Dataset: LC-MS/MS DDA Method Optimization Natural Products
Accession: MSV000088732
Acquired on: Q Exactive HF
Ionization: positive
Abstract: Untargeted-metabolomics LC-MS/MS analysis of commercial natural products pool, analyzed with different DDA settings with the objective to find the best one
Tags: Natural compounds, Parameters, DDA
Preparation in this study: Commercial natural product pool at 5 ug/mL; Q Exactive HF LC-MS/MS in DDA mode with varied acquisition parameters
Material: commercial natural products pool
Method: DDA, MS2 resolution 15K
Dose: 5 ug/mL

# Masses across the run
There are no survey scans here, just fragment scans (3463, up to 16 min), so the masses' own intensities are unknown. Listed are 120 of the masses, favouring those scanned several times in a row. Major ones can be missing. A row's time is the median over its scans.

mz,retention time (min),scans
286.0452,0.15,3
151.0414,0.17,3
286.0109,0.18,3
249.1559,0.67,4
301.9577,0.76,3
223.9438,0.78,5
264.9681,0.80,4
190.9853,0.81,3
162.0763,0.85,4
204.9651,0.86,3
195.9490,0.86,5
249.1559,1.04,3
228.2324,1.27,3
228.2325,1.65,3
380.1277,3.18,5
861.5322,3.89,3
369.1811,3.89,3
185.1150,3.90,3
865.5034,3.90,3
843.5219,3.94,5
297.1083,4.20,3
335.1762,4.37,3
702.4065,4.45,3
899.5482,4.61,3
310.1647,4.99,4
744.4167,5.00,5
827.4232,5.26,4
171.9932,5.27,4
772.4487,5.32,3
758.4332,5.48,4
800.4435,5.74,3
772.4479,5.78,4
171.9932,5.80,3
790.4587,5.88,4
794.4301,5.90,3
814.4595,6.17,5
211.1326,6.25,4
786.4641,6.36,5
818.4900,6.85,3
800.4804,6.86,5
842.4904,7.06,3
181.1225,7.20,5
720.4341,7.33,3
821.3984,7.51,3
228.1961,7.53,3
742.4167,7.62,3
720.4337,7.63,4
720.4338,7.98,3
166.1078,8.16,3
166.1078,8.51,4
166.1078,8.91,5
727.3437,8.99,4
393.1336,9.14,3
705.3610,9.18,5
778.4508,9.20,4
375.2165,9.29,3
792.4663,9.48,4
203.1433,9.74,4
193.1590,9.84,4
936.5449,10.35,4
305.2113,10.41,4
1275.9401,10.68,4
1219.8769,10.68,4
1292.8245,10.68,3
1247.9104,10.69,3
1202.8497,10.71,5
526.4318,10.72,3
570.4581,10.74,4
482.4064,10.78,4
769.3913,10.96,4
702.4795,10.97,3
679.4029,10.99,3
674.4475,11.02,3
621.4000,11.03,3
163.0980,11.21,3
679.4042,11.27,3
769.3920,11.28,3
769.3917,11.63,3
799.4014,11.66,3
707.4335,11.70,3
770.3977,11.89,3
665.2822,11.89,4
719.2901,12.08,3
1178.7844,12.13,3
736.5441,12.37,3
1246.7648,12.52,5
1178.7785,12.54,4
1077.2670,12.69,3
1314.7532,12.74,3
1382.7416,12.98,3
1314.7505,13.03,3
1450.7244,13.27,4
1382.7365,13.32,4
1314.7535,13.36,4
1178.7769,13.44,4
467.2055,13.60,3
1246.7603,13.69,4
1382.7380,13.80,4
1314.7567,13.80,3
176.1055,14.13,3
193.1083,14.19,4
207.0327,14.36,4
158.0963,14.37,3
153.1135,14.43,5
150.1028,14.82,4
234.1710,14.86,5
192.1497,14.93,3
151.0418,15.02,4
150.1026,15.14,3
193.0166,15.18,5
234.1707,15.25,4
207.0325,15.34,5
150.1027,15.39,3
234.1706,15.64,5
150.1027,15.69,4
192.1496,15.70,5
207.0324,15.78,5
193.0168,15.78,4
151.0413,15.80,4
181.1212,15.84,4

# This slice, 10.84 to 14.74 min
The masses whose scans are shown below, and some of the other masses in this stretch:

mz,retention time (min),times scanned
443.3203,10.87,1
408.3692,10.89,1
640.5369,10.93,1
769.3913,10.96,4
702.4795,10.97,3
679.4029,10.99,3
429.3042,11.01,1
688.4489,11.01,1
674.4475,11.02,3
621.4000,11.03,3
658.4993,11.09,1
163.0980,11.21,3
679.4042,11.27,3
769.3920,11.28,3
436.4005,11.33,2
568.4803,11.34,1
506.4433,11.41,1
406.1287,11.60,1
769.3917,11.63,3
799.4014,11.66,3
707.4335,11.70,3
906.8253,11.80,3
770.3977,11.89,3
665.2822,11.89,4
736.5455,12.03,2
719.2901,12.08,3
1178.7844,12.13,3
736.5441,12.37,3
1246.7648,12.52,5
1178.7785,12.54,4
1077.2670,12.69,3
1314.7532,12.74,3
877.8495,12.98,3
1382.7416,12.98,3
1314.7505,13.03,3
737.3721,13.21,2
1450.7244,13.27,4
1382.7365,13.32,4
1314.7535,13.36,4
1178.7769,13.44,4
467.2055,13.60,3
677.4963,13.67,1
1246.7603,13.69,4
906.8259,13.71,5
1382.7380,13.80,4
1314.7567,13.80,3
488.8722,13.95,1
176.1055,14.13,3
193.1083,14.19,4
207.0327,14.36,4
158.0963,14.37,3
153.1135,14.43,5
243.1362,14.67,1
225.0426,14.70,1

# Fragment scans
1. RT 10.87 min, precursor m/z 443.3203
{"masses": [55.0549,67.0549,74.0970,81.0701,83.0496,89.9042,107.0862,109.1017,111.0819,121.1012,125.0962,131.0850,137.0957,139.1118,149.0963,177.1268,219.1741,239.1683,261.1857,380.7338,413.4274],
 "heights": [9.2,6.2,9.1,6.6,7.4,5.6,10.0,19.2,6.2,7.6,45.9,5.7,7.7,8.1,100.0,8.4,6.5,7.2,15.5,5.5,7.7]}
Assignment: By mass alone: 149.0963 C10H13O+, 139.1118 C9H15O+, 125.0962 C8H13O+, 121.1012 C9H13+, 109.1017 C8H13+, 107.0862 C8H11+, 83.0496 C5H7O+, 81.0701 C6H9+, 74.0970 C4H12N+, 67.0549 C5H7+, 55.0549 C4H7+.

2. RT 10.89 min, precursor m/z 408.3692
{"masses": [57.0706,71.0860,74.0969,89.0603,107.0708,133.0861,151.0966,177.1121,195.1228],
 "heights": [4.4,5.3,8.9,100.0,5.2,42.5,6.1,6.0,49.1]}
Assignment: Tentatively 2-[2-[2-(2-tetradecoxyethoxy)ethoxy]ethoxy]ethanol, CCCCCCCCCCCCCCOCCOCCOCCOCCO or a related isomer (C22H46O5, [M+NH4]+). Estimated probability 0.64.
Assigned peaks: 195.1228: C8H19O5+; 151.0966: C6H15O4+; 107.0708: C4H11O3+; 71.0860: C5H11+; 57.0706: C4H9+

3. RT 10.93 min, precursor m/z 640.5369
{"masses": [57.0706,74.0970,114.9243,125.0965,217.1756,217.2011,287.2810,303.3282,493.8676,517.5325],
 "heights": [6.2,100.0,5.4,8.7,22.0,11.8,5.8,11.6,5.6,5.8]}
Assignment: By mass alone: 125.0965 C8H13O+, 74.0970 C4H12N+.

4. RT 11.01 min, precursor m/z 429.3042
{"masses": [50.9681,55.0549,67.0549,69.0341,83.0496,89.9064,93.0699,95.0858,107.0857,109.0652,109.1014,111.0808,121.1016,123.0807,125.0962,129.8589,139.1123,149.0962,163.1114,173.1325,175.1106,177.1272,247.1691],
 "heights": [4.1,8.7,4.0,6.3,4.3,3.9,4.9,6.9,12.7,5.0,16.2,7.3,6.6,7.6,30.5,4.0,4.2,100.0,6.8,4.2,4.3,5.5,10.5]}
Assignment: By mass alone: 149.0962 C10H13O+, 125.0962 C8H13O+, 123.0807 C8H11O+, 121.1016 C9H13+, 111.0808 C7H11O+, 109.1014 C8H13+, 109.0652 C7H9O+, 107.0857 C8H11+, 95.0858 C7H11+, 69.0341 C4H5O+, 55.0549 C4H7+.

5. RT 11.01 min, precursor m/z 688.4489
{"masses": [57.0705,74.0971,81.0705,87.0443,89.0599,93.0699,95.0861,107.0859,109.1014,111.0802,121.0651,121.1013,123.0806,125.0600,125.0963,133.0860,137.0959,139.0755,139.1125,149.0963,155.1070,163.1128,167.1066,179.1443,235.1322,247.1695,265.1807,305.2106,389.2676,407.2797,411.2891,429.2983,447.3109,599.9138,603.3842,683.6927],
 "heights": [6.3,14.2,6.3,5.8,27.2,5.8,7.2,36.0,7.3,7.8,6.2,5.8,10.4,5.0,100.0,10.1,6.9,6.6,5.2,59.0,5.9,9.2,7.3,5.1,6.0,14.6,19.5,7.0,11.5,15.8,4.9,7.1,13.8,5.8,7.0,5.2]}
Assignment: By mass alone: 155.1070 C9H15O2+, 149.0963 C10H13O+, 139.1125 C9H15O+, 133.0860 C6H13O3+, 125.0963 C8H13O+, 125.0600 C7H9O2+, 123.0806 C8H11O+, 121.1013 C9H13+, 121.0651 C8H9O+, 109.1014 C8H13+, 107.0859 C8H11+, 95.0861 C7H11+, 93.0699 C7H9+, 89.0599 C4H9O2+, 87.0443 C4H7O2+, 81.0705 C6H9+, 74.0971 C4H12N+, 57.0705 C4H9+.

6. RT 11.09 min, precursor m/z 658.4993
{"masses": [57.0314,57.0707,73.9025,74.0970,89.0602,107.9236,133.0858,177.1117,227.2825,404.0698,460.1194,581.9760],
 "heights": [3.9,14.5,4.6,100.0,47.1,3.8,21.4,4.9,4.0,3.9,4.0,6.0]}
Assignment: By mass alone: 133.0858 C6H13O3+, 89.0602 C4H9O2+, 74.0970 C4H12N+.

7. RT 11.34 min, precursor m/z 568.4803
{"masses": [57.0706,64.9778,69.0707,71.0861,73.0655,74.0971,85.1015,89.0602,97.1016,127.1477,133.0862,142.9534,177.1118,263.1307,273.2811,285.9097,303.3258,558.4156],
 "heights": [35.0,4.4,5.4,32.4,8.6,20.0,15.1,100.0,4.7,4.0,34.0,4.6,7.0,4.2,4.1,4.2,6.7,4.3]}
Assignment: Ion formula C30H66NO8+; adduct and structure open. Estimated probability 1.00.
Assigned peaks: 127.1477: C9H19+; 97.1016: C7H13+; 85.1015: C6H13+; 73.0655: C4H9O+; 71.0861: C5H11+; 69.0707: C5H9+; 57.0706: C4H9+

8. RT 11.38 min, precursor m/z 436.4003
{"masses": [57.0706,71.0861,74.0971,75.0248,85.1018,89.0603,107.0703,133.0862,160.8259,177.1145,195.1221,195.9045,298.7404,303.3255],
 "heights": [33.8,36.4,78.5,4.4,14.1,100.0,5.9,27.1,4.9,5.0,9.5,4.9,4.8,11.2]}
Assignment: Ion formula C24H54NO5+; adduct and structure open. Estimated probability 0.99.
Assigned peaks: 195.1221: C8H19O5+; 107.0703: C4H11O3+; 85.1018: C6H13+; 71.0861: C5H11+; 57.0706: C4H9+

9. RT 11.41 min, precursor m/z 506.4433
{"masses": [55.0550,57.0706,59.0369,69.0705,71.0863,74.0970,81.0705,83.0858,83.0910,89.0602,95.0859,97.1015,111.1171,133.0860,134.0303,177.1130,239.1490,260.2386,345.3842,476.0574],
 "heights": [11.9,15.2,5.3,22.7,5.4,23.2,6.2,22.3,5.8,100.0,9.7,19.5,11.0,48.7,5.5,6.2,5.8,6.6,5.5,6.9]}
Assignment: Ion formula C28H60NO6+; adduct and structure open. Estimated probability 1.00. Class: Organooxygen compounds.
Assigned peaks: 260.2386: C18H30N+; 239.1490: C10H23O6+; 111.1171: C8H15+; 97.1015: C7H13+; 95.0859: C7H11+; 83.0858: C6H11+; 81.0705: C6H9+; 71.0863: C5H11+; 69.0705: C5H9+; 57.0706: C4H9+; 55.0550: C4H7+

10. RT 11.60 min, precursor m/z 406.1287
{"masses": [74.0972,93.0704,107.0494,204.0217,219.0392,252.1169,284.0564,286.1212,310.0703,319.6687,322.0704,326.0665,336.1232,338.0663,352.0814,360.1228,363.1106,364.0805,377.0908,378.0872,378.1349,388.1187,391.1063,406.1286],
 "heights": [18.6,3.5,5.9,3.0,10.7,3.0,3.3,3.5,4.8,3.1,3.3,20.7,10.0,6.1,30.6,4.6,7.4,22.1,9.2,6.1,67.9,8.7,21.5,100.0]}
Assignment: Tentative composition C23H20NO6+. Estimated probability 0.81.
Assigned peaks: 406.1286: C23H20NO6+ (precursor); 391.1063: C22H17NO6+•; 388.1187: C23H18NO5+ (H2O lost); 378.1349: C22H20NO5+ (CO lost); 377.0908: C21H15NO6+•; 363.1106: C21H17NO5+•; 360.1228: C22H18NO4+ (CH2O2 lost); 352.0814: C19H14NO6+ (C4H6 lost); 338.0663: C18H12NO6+ (C5H8 lost); 336.1232: C20H18NO4+ (C3H2O2 lost); 326.0665: C17H12NO6+ (C6H8 lost); 322.0704: C18H12NO5+ (C5H8O lost); 284.0564: C15H10NO5+ (C8H10O lost); 107.0494: C7H7O+; 93.0704: C7H9+

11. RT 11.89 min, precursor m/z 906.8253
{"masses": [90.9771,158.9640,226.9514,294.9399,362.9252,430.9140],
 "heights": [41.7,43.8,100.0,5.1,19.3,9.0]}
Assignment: Reads as salt cluster ion. This scan alone may not settle the call. Estimated probability 0.88.

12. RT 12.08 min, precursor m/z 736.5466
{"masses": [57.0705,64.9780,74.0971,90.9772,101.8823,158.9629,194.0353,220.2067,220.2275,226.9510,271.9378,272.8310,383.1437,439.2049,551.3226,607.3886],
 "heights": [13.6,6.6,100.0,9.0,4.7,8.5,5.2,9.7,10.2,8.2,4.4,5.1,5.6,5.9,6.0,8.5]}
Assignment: By mass alone: 74.0971 C4H12N+, 57.0705 C4H9+.

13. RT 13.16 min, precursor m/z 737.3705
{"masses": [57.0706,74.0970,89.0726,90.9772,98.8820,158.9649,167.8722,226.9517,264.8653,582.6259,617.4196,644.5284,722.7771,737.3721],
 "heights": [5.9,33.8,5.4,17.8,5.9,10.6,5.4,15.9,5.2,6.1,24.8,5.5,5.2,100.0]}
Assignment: By mass alone: 74.0970 C4H12N+, 57.0706 C4H9+.

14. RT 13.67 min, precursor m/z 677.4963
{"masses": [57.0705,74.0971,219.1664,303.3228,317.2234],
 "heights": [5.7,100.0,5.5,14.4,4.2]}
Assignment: By mass alone: 74.0971 C4H12N+, 57.0705 C4H9+.

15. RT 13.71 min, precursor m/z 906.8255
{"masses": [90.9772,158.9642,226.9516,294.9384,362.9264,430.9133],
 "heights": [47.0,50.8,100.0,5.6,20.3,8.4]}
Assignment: Reads as salt cluster ion. This scan alone may not settle the call. Estimated probability 0.70.

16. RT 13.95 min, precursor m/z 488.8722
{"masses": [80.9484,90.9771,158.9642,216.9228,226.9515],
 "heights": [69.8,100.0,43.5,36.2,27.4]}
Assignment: Reads as inorganic or metal-containing ion. Estimated probability 0.80.

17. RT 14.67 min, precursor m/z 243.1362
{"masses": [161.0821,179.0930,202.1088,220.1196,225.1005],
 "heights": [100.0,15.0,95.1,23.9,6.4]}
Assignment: Tentative composition C12H15N6+. This ion alone may not settle the call. Estimated probability 0.73.
Assigned peaks: 202.1088: C10H12N5+ (C2H3N lost); 161.0821: C8H9N4+ (C4H6N2 lost)

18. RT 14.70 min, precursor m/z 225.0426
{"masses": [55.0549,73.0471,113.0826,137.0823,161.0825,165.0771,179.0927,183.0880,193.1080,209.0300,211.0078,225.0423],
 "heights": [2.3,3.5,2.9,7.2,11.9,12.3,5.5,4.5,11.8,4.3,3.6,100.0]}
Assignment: Reads as inorganic or metal-containing ion. This scan alone may not settle the call. Estimated probability 0.63.

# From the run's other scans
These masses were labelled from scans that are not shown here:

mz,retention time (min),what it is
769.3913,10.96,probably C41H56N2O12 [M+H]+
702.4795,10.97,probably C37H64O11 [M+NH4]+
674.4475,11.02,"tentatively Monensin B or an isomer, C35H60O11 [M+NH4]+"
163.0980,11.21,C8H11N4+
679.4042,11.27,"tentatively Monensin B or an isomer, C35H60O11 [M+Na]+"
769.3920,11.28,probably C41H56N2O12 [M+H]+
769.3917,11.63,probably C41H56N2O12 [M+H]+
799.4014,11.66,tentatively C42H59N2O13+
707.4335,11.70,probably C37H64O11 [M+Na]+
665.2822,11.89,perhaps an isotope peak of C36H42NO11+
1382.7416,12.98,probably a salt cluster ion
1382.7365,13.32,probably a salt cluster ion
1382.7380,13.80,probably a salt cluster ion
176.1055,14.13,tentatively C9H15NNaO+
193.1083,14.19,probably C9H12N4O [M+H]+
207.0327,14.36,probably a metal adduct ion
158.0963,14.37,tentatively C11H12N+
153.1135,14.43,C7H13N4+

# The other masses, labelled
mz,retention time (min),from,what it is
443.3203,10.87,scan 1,unknown
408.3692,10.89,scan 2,"tentatively 2-[2-[2-(2-tetradecoxyethoxy)ethoxy]ethoxy]ethanol or an isomer, C22H46O5 [M+NH4]+, usually a lab contaminant"
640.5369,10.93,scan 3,unknown
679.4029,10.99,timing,probably [M+Na]+ of the molecule that gives 674.4475 (tentatively Monensin B or an isomer)
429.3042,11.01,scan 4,unknown
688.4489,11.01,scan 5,unknown
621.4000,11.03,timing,probably [M+H-2H2O]+ of the molecule that gives 674.4475 (tentatively Monensin B or an isomer)
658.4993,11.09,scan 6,unknown
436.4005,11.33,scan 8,"C24H54NO5+, in a PEG-type series, so probably a contaminant"
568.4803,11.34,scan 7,"C30H66NO8+, in a PEG-type series, so probably a contaminant"
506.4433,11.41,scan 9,C28H60NO6+
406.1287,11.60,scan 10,tentatively C23H20NO6+
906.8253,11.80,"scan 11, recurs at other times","probably a salt cluster ion (perhaps background, or a peak's tail)"
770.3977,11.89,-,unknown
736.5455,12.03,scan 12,unknown
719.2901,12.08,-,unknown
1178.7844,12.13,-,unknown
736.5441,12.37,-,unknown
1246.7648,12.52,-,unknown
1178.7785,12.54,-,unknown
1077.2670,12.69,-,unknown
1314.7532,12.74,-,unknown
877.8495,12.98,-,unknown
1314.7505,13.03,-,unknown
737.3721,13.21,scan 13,unknown
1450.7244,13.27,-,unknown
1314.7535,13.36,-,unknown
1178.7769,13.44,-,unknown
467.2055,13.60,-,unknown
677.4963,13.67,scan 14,unknown
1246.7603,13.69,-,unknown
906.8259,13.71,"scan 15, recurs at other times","probably a salt cluster ion (perhaps background, or a peak's tail)"
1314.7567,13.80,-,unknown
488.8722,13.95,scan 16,probably an inorganic or metal-containing ion
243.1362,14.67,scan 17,tentatively C12H15N6+
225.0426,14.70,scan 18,probably an inorganic or metal-containing ion

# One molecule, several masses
- At 11.02 min, 3 masses probably come from one molecule, tentatively Monensin B or an isomer (C35H60O11): 674.4475 [M+NH4]+, 679.4029 [M+Na]+ and 621.4000 [M+H-2H2O]+.